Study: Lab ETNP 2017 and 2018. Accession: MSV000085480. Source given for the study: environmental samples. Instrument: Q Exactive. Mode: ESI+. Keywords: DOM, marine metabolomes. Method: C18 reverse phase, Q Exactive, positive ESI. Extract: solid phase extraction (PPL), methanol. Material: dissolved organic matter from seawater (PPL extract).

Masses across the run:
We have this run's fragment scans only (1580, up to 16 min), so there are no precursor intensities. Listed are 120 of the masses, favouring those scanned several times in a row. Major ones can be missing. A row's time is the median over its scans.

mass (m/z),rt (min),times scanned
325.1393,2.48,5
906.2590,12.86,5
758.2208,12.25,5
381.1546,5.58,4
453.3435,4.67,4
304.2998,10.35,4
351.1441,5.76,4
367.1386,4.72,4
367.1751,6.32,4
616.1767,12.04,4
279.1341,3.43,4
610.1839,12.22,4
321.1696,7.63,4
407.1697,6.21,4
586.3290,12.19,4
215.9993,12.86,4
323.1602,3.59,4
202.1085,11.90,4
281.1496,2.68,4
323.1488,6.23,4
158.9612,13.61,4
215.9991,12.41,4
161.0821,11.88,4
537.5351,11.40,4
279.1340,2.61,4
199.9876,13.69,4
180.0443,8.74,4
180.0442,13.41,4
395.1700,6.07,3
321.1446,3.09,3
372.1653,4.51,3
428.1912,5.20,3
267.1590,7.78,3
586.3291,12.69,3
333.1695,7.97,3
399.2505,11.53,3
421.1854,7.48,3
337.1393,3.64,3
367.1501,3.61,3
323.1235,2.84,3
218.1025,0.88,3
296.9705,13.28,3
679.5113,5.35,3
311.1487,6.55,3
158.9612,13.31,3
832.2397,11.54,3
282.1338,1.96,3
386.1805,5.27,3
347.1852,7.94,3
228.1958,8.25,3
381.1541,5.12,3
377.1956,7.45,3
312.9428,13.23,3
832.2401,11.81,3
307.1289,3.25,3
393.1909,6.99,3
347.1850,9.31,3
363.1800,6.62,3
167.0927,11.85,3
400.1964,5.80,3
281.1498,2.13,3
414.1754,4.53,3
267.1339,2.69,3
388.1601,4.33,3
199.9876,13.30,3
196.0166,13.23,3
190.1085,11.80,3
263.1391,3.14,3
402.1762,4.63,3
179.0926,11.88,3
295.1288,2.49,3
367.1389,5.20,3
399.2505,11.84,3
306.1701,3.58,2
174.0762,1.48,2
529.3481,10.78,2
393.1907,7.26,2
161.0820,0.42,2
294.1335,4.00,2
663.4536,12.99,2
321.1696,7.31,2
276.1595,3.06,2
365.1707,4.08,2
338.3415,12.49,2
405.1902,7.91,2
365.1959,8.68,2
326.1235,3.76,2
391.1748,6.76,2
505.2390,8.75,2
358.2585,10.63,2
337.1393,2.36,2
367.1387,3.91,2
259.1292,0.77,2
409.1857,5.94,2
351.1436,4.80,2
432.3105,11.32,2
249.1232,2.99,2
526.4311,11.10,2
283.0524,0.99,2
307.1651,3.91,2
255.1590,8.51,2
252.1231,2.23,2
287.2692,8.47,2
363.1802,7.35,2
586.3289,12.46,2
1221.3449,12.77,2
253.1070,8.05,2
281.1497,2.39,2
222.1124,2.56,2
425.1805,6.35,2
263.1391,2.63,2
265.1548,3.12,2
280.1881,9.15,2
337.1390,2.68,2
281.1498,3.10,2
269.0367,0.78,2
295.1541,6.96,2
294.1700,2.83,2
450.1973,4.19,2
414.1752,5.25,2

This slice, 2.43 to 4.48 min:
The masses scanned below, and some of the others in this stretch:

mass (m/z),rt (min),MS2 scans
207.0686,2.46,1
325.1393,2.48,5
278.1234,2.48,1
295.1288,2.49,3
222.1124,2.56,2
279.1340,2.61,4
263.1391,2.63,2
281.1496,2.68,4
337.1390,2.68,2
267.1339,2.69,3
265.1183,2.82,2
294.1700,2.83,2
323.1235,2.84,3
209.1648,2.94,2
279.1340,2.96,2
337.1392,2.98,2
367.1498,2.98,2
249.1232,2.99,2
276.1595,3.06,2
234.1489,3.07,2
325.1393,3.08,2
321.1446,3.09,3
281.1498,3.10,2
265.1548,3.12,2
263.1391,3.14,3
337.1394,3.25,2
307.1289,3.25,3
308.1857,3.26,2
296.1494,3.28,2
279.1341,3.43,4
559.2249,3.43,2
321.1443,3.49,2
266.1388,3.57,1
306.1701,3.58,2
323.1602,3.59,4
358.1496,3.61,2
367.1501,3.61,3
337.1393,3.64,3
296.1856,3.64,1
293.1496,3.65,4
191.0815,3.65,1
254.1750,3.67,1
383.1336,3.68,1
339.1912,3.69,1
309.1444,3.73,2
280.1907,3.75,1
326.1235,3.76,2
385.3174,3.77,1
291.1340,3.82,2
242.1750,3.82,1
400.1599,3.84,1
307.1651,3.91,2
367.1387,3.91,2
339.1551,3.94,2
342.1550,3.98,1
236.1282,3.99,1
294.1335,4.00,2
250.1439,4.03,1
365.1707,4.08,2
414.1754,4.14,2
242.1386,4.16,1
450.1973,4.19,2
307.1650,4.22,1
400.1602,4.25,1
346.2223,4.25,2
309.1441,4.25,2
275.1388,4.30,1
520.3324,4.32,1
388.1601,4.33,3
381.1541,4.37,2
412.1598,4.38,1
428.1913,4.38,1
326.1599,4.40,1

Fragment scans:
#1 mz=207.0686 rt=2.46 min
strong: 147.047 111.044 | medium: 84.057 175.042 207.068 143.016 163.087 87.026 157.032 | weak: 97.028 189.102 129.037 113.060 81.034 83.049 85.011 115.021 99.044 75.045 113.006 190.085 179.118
C8H15O4S+; most likely C8H14O4S as [M+H]+. No structure assigned. (p = 0.89).
Peak assignments:
  207.068: C8H15O4S+ precursor
  175.042: C7H11O3S+ (CH4O lost)
  157.032: C7H9O2S+
  147.047: C6H11O2S+ (C2H4O2 lost)
  143.016: C6H7O2S+
  129.037: C6H9OS+ (C2H6O3 lost)
  113.060: C6H9O2+ (C2H6O2S lost)
  111.044: C6H7O2+
  97.028: C5H5O2+
  87.026: C4H7S+
  85.011: C4H5S+
  83.049: C5H7O+
  81.034: C5H5O+

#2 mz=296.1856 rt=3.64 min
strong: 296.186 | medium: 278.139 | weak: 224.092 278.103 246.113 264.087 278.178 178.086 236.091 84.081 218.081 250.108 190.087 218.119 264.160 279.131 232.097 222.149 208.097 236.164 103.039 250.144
Tentative composition C16H26NO4+. This scan alone may not settle the call.

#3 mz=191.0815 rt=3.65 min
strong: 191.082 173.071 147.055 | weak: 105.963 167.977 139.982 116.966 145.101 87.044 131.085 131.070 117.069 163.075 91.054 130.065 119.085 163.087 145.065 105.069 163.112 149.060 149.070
C10H11N2O2+; most likely C10H10N2O2 as [M+H]+. No structure assigned. (p = 0.87).
Peak assignments:
  191.082: C10H11N2O2+ precursor
  173.071: C10H9N2O+ (H2O lost)
  147.055: C8H7N2O+ (C2H4O lost)
Chance of each structure for C10H10N2O2 [M+H]+:
  3-(2-Hydroxyethyl)quinazolin-4(3H)-one, O=c1c2ccccc2ncn1CCO: 0.10
  2-[(1S)-1-hydroxyethyl]-1H-quinazolin-4-one, CC(O)c1nc(O)c2ccccc2n1: 0.05
  something else: 0.85

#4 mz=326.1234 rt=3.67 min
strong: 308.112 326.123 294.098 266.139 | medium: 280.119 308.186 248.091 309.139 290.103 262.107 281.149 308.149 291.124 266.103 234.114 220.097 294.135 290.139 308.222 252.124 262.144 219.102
C15H20NO7+; most likely C15H19NO7 as [M+H]+. No structure assigned.

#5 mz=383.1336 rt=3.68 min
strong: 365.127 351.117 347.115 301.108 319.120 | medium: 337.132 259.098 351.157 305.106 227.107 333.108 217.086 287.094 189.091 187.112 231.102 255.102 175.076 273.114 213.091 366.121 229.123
The ion is C18H23O9+. This scan alone may not settle the call.

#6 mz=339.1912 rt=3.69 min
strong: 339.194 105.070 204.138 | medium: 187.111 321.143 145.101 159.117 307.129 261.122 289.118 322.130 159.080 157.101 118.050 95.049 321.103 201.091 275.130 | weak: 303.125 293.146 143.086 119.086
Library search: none. Formula candidates: C17H27N2O5+ 0.91. The first would be C17H26N2O5 as [M+H]+. Assuming C17H27N2O5+: fragments: 261.122 C14H17N2O3+, 204.138 C13H18NO+, 187.111 C13H15O+, 159.117 C12H15+, 159.080 C11H11O+, 157.101 C12H13+, 145.101 C11H13+, 143.086 C11H11+, 119.086 C9H11+, 118.050 C4H8NO3+, 105.070 C8H9+, 95.049 C6H7O+.

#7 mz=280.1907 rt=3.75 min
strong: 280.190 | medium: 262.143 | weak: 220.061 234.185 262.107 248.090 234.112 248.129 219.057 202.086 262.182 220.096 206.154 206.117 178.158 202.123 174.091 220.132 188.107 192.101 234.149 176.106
Tentative composition C16H26NO3+.

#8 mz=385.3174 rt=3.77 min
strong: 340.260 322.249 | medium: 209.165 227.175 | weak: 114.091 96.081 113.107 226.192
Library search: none. Formula candidates: C20H41N4O3+ 0.81. The first would be C20H40N4O3 as [M+H]+. Assuming C20H41N4O3+: assigned ions: 340.260 C18H34N3O3+, 322.249 C18H32N3O2+, 227.175 C12H23N2O2+, 209.165 C12H21N2O+, 114.091 C6H12NO+, 113.107 C6H13N2+, 96.081 C6H10N+. Mass differences fit C2H7N to 340.260.

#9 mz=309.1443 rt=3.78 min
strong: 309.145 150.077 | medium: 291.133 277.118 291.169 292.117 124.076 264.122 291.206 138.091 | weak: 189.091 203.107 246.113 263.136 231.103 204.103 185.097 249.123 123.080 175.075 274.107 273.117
The ion is C15H21N2O5+. This scan alone may not settle the call.

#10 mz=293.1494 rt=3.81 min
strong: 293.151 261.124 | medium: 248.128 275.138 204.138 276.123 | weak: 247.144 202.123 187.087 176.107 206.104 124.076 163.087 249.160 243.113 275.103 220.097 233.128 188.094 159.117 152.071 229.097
The ion is C15H21N2O4+. (p = 0.99).
Peak assignments:
  293.151: C15H21N2O4+ precursor
  276.123: C15H18NO4+ (NH3 lost)
  275.138: C15H19N2O3+ (H2O lost)
  261.124: C14H17N2O3+ (CH4O lost)
  249.160: C14H21N2O2+ (CO2 lost)
  248.128: C14H18NO3+ (CH3NO lost)
  247.144: C14H19N2O2+ (CH2O2 lost)
  243.113: C14H15N2O2+
  233.128: C13H17N2O2+ (C2H4O2 lost)
  229.097: C13H13N2O2+
  220.097: C12H14NO3+ (C3H7NO lost)
  204.138: C13H18NO+ (C2H3NO3 lost)
  202.123: C13H16NO+ (C2H5NO3 lost)
  187.087: C11H11N2O+
  176.107: C11H14NO+
  163.087: C9H11N2O+
  159.117: C12H15+
  152.071: C8H10NO2+
  124.076: C7H10NO+

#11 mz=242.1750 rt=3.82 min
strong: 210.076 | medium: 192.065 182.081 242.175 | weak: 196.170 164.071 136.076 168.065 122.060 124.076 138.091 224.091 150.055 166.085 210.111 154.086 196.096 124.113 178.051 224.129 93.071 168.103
Tentative composition C13H24NO3+. Some main peaks are unassigned, so the spectrum may be mixed.

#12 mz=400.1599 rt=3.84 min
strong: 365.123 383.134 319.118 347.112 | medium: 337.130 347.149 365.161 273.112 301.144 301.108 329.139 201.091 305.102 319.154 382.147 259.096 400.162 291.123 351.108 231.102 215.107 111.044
C18H26NO9+; most likely C18H22O9 as [M+NH4]+. No structure assigned. (p = 0.95).
Peak assignments:
  400.162: C18H26NO9+ precursor
  383.134: C18H23O9+ (NH3 lost)
  365.123: C18H21O8+ (H2O + NH3 lost)
  351.108: C17H19O8+
  347.112: C18H19O7+ (2 H2O + NH3 lost)
  319.118: C17H19O6+
  305.102: C16H17O6+
  301.108: C17H17O5+
  291.123: C16H19O5+
  273.112: C16H17O4+
  259.096: C15H15O4+
  231.102: C14H15O3+
  215.107: C14H15O2+
  201.091: C13H13O2+
  111.044: C6H7O2+

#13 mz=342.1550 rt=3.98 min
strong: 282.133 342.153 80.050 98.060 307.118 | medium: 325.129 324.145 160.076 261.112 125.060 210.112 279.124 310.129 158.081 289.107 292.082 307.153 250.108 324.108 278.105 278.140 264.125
The ion is C16H24NO7+. (p = 1.00).
Peak assignments:
  342.153: C16H24NO7+ precursor
  324.145: C16H22NO6+ (H2O lost)
  310.129: C15H20NO6+ (CH4O lost)
  307.118: C16H19O6+ (H2O + NH3 lost)
  289.107: C16H17O5+ (2 H2O + NH3 lost)
  282.133: C14H20NO5+ (C2H4O2 lost)
  279.124: C15H19O5+ (CH5NO2 lost)
  261.112: C15H17O4+
  250.108: C13H16NO4+ (C3H8O3 lost)
  210.112: C11H16NO3+
  160.076: C10H10NO+
  158.081: C7H12NO3+
  125.060: C7H9O2+
  98.060: C5H8NO+
  80.050: C5H6N+

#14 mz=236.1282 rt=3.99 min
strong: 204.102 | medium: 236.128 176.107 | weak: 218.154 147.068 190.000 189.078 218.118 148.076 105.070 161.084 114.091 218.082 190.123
C13H18NO3+; most likely C13H17NO3 as [M+H]+. No structure assigned. (p = 0.88).
Peak assignments:
  236.128: C13H18NO3+ precursor
  204.102: C12H14NO2+ (CH4O lost)
  176.107: C11H14NO+ (C2H4O2 lost)

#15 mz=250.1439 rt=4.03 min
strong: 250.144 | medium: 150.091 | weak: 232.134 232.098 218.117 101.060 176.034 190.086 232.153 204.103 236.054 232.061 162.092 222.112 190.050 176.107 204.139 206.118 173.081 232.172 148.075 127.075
The ion is C14H20NO3+. (p = 1.00).
Peak assignments:
  250.144: C14H20NO3+ precursor
  232.134: C14H18NO2+ (H2O lost)
  222.112: C12H16NO3+ (C2H4 lost)
  218.117: C13H16NO2+ (CH4O lost)
  206.118: C12H16NO2+ (C2H4O lost)
  204.139: C13H18NO+ (CH2O2 lost)
  204.103: C12H14NO2+ (C2H6O lost)
  190.086: C11H12NO2+ (C3H8O lost)
  176.107: C11H14NO+ (C3H6O2 lost)
  162.092: C10H12NO+ (C4H8O2 lost)
  150.091: C9H12NO+
  148.075: C9H10NO+
  127.075: C7H11O2+
  101.060: C5H9O2+

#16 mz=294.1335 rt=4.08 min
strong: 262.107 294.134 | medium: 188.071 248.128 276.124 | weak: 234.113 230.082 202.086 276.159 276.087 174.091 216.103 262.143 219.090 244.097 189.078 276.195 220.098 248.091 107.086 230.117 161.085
C15H20NO5+; most likely C15H19NO5 as [M+H]+. No structure assigned. (p = 0.88).
Peak assignments:
  294.134: C15H20NO5+ precursor
  276.124: C15H18NO4+ (H2O lost)
  262.107: C14H16NO4+ (CH4O lost)
  248.128: C14H18NO3+ (CH2O2 lost)
  234.113: C13H16NO3+ (C2H4O2 lost)
  230.082: C13H12NO3+
  202.086: C12H12NO2+ (C3H8O3 lost)
  188.071: C11H10NO2+

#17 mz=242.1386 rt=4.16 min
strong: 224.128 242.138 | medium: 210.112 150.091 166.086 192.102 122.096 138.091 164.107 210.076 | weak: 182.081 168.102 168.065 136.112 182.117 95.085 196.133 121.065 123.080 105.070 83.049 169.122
C12H20NO4+; most likely C12H19NO4 as [M+H]+. No structure assigned. (p = 0.91).
Peak assignments:
  242.138: C12H20NO4+ precursor
  224.128: C12H18NO3+ (H2O lost)
  210.112: C11H16NO3+ (CH4O lost)
  196.133: C11H18NO2+ (CH2O2 lost)
  192.102: C11H14NO2+
  182.117: C10H16NO2+ (C2H4O2 lost)
  182.081: C9H12NO3+ (C3H8O lost)
  168.102: C9H14NO2+ (C3H6O2 lost)
  168.065: C8H10NO3+ (C4H10O lost)
  166.086: C9H12NO2+ (C3H8O2 lost)
  164.107: C10H14NO+ (C2H6O3 lost)
  150.091: C9H12NO+ (C3H8O3 lost)
  138.091: C8H12NO+
  136.112: C9H14N+
  122.096: C8H12N+
  95.085: C7H11+

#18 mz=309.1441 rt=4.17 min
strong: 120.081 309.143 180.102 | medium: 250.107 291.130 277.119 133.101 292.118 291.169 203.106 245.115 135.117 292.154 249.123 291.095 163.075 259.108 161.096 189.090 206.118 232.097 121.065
Tentative composition C15H21N2O5+. (p = 0.53).
Peak assignments:
  309.143: C15H21N2O5+ precursor
  292.118: C15H18NO5+ (NH3 lost)
  277.119: C14H17N2O4+ (CH4O lost)
  259.108: C14H15N2O3+
  250.107: C13H16NO4+ (C2H5NO lost)
  249.123: C13H17N2O3+ (C2H4O2 lost)
  232.097: C13H14NO3+ (C2H7NO2 lost)
  206.118: C12H16NO2+
  203.106: C13H15O2+
  180.102: C10H14NO2+
  163.075: C10H11O2+
  161.096: C11H13O+
  135.117: C10H15+
  133.101: C10H13+
  121.065: C8H9O+
  120.081: C8H10N+

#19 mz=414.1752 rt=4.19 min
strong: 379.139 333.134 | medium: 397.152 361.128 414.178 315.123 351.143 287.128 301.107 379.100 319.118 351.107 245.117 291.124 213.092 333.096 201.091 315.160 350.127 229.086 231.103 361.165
C19H28NO9+; most likely C19H24O9 as [M+NH4]+. No structure assigned. (p = 0.94).
Peak assignments:
  414.178: C19H28NO9+ precursor
  379.139: C19H23O8+ (H2O + NH3 lost)
  361.128: C19H21O7+ (2 H2O + NH3 lost)
  351.143: C18H23O7+ (CH5NO2 lost)
  351.107: C17H19O8+
  333.134: C18H21O6+
  333.096: C17H17O7+
  319.118: C17H19O6+
  315.123: C18H19O5+
  301.107: C17H17O5+
  291.124: C16H19O5+
  287.128: C17H19O4+
  245.117: C15H17O3+
  231.103: C14H15O3+
  213.092: C14H13O2+
  201.091: C13H13O2+

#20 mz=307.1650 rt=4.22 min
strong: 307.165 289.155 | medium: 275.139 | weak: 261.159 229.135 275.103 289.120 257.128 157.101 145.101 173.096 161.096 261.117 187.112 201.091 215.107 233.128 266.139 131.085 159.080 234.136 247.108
C16H23N2O4+; most likely C16H22N2O4 as [M+H]+. No structure assigned. (p = 0.75).
Peak assignments:
  307.165: C16H23N2O4+ precursor
  289.155: C16H21N2O3+ (H2O lost)
  275.139: C15H19N2O3+ (CH4O lost)
  261.159: C15H21N2O2+ (CH2O2 lost)
  257.128: C15H17N2O2+

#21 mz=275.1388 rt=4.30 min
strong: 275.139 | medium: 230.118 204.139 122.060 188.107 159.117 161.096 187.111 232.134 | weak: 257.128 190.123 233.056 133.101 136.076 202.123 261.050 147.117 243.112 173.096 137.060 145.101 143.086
The ion is C15H19N2O3+. (p = 1.00).
Peak assignments:
  275.139: C15H19N2O3+ precursor
  257.128: C15H17N2O2+ (H2O lost)
  243.112: C14H15N2O2+ (CH4O lost)
  232.134: C14H18NO2+ (HNCO lost)
  230.118: C14H16NO2+ (CH3NO lost)
  204.139: C13H18NO+ (C2HNO2 lost)
  202.123: C13H16NO+ (C2H3NO2 lost)
  190.123: C12H16NO+ (C3H3NO2 lost)
  188.107: C12H14NO+ (C3H5NO2 lost)
  187.111: C13H15O+ (C2H4N2O2 lost)
  173.096: C12H13O+
  161.096: C11H13O+
  159.117: C12H15+
  147.117: C11H15+
  145.101: C11H13+
  143.086: C11H11+
  137.060: C8H9O2+
  136.076: C8H10NO+
  133.101: C10H13+
  122.060: C7H8NO+

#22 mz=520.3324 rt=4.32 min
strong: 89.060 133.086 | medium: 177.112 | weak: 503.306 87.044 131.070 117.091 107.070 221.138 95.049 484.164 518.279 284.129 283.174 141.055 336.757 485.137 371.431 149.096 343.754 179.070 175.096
Neutral formula C22H46O12 ([M+NH4]+); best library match undecaethylene glycol, SMILES O(CCOCCOCCOCCOCCO)CCOCCOCCOCCOCCOCCO. Class: Organic oxygen compounds / Organooxygen compounds.
Peak assignments:
  503.306: C22H47O12+ (NH3 lost)
  221.138: C10H21O5+ from *CCOCCOCCOCCOCCO
  177.112: C8H17O4+ from *CCOCCOCCOCCO
  175.096: C8H15O4+
  133.086: C6H13O3+ from *CCOCCOCCO
  131.070: C6H11O3+
  89.060: C4H9O2+ from *CCOCCO
  87.044: C4H7O2+

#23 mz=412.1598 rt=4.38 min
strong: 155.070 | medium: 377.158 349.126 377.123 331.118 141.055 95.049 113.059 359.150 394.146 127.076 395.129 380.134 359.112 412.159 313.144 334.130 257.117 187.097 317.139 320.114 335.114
The ion is C19H26NO9+. (p = 0.95).
Peak assignments:
  412.159: C19H26NO9+ precursor
  380.134: C18H22NO8+ (CH4O lost)
  377.123: C19H21O8+ (H2O + NH3 lost)
  359.112: C19H19O7+ (2 H2O + NH3 lost)
  331.118: C18H19O6+
  317.139: C18H21O5+ (CH5NO4 lost)
  257.117: C16H17O3+
  187.097: C9H15O4+
  155.070: C8H11O3+
  141.055: C7H9O3+
  127.076: C7H11O2+
  113.059: C6H9O2+
  95.049: C6H7O+

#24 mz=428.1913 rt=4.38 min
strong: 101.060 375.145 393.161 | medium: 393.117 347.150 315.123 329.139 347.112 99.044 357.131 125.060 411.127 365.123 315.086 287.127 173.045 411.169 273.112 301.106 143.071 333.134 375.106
C20H30NO9+; most likely C20H26O9 as [M+NH4]+. No structure assigned. (p = 0.95).
Peak assignments:
  375.145: C20H23O7+ (2 H2O + NH3 lost)
  365.123: C18H21O8+
  347.150: C19H23O6+
  347.112: C18H19O7+
  329.139: C19H21O5+
  315.123: C18H19O5+
  315.086: C17H15O6+
  287.127: C17H19O4+
  173.045: C7H9O5+
  143.071: C7H11O3+
  125.060: C7H9O2+
  101.060: C5H9O2+
  99.044: C5H7O2+

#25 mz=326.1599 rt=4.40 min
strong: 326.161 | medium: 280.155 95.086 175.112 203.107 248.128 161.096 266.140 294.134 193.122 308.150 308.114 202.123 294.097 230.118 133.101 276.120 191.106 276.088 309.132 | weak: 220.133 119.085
C16H24NO6+; most likely C16H23NO6 as [M+H]+. No structure assigned. (p = 0.88). Likely class: Carboxylic acids and derivatives.
Peak assignments:
  326.161: C16H24NO6+ precursor
  309.132: C16H21O6+ (NH3 lost)
  308.150: C16H22NO5+ (H2O lost)
  294.134: C15H20NO5+ (CH4O lost)
  280.155: C15H22NO4+ (CH2O2 lost)
  266.140: C14H20NO4+ (C2H4O2 lost)
  248.128: C14H18NO3+ (C2H6O3 lost)
  230.118: C14H16NO2+
  220.133: C13H18NO2+
  203.107: C13H15O2+
  202.123: C13H16NO+
  193.122: C12H17O2+
  191.106: C12H15O2+
  175.112: C12H15O+
  161.096: C11H13O+
  133.101: C10H13+
  119.085: C9H11+
  95.086: C7H11+

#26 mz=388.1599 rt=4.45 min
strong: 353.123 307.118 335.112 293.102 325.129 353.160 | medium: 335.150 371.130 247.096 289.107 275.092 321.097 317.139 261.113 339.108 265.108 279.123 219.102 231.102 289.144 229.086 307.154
C17H26NO9+; most likely C17H22O9 as [M+NH4]+. No structure assigned. (p = 0.98). Likely class: Prenol lipids.
Peak assignments:
  353.123: C17H21O8+ (H2O + NH3 lost)
  339.108: C16H19O8+
  335.112: C17H19O7+ (2 H2O + NH3 lost)
  325.129: C16H21O7+ (CH5NO2 lost)
  321.097: C16H17O7+
  307.118: C16H19O6+
  293.102: C15H17O6+
  289.107: C16H17O5+
  279.123: C15H19O5+
  275.092: C15H15O5+
  265.108: C14H17O5+
  261.113: C15H17O4+
  247.096: C14H15O4+
  231.102: C14H15O3+
  229.086: C14H13O3+
  219.102: C13H15O3+

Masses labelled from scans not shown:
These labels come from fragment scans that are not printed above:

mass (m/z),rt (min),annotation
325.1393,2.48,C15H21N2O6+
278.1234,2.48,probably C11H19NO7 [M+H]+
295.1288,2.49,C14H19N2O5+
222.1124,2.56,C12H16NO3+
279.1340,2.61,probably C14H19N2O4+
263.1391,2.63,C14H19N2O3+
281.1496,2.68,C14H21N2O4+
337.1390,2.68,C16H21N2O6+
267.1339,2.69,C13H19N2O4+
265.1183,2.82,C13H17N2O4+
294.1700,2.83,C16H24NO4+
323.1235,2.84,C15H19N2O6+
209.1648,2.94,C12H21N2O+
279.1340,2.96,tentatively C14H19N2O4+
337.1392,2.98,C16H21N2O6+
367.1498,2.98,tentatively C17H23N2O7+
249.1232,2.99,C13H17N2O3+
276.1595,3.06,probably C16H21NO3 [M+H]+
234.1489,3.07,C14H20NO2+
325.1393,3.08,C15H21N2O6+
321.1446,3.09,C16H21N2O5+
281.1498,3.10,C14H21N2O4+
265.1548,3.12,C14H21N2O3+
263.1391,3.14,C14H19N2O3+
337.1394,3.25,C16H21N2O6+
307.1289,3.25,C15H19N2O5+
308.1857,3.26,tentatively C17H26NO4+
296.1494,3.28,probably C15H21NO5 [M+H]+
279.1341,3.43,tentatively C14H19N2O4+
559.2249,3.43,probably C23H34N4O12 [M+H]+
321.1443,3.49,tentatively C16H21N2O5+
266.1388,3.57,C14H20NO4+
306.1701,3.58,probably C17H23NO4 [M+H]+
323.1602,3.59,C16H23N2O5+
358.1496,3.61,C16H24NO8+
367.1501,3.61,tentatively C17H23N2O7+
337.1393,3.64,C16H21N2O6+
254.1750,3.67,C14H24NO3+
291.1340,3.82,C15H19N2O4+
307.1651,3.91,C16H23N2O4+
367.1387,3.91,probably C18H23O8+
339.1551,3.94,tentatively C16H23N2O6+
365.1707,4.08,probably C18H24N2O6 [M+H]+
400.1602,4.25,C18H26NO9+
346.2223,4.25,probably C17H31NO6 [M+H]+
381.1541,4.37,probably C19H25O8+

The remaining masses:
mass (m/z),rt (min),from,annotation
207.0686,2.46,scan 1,probably C8H14O4S [M+H]+
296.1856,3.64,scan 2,tentatively C16H26NO4+
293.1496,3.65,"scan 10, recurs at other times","C15H21N2O4+ (perhaps background, or a peak's tail)"
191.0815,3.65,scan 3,probably C10H10N2O2 [M+H]+
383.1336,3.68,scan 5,probably C18H23O9+
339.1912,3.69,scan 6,unlabelled
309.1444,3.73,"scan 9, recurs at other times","probably C15H21N2O5+ (perhaps background, or a peak's tail)"
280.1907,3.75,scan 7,tentatively C16H26NO3+
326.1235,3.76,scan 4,probably C15H19NO7 [M+H]+
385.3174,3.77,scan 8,unlabelled
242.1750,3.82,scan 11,tentatively C13H24NO3+ (the spectrum may be mixed)
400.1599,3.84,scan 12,probably C18H22O9 [M+NH4]+
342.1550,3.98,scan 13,C16H24NO7+
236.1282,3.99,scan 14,probably C13H17NO3 [M+H]+
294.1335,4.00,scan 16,probably C15H19NO5 [M+H]+
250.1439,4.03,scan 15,C14H20NO3+
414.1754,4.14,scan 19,probably C19H24O9 [M+NH4]+
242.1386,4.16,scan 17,probably C12H19NO4 [M+H]+
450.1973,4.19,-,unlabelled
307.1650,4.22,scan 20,probably C16H22N2O4 [M+H]+
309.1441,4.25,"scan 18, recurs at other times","tentatively C15H21N2O5+ (perhaps background, or a peak's tail)"
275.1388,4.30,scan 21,C15H19N2O3+
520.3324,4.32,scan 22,"putatively undecaethylene glycol, C22H46O12 [M+NH4]+, usually a lab contaminant"
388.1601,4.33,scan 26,probably C17H22O9 [M+NH4]+
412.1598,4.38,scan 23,C19H26NO9+
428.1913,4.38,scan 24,probably C20H26O9 [M+NH4]+
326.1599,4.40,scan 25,probably C16H23NO6 [M+H]+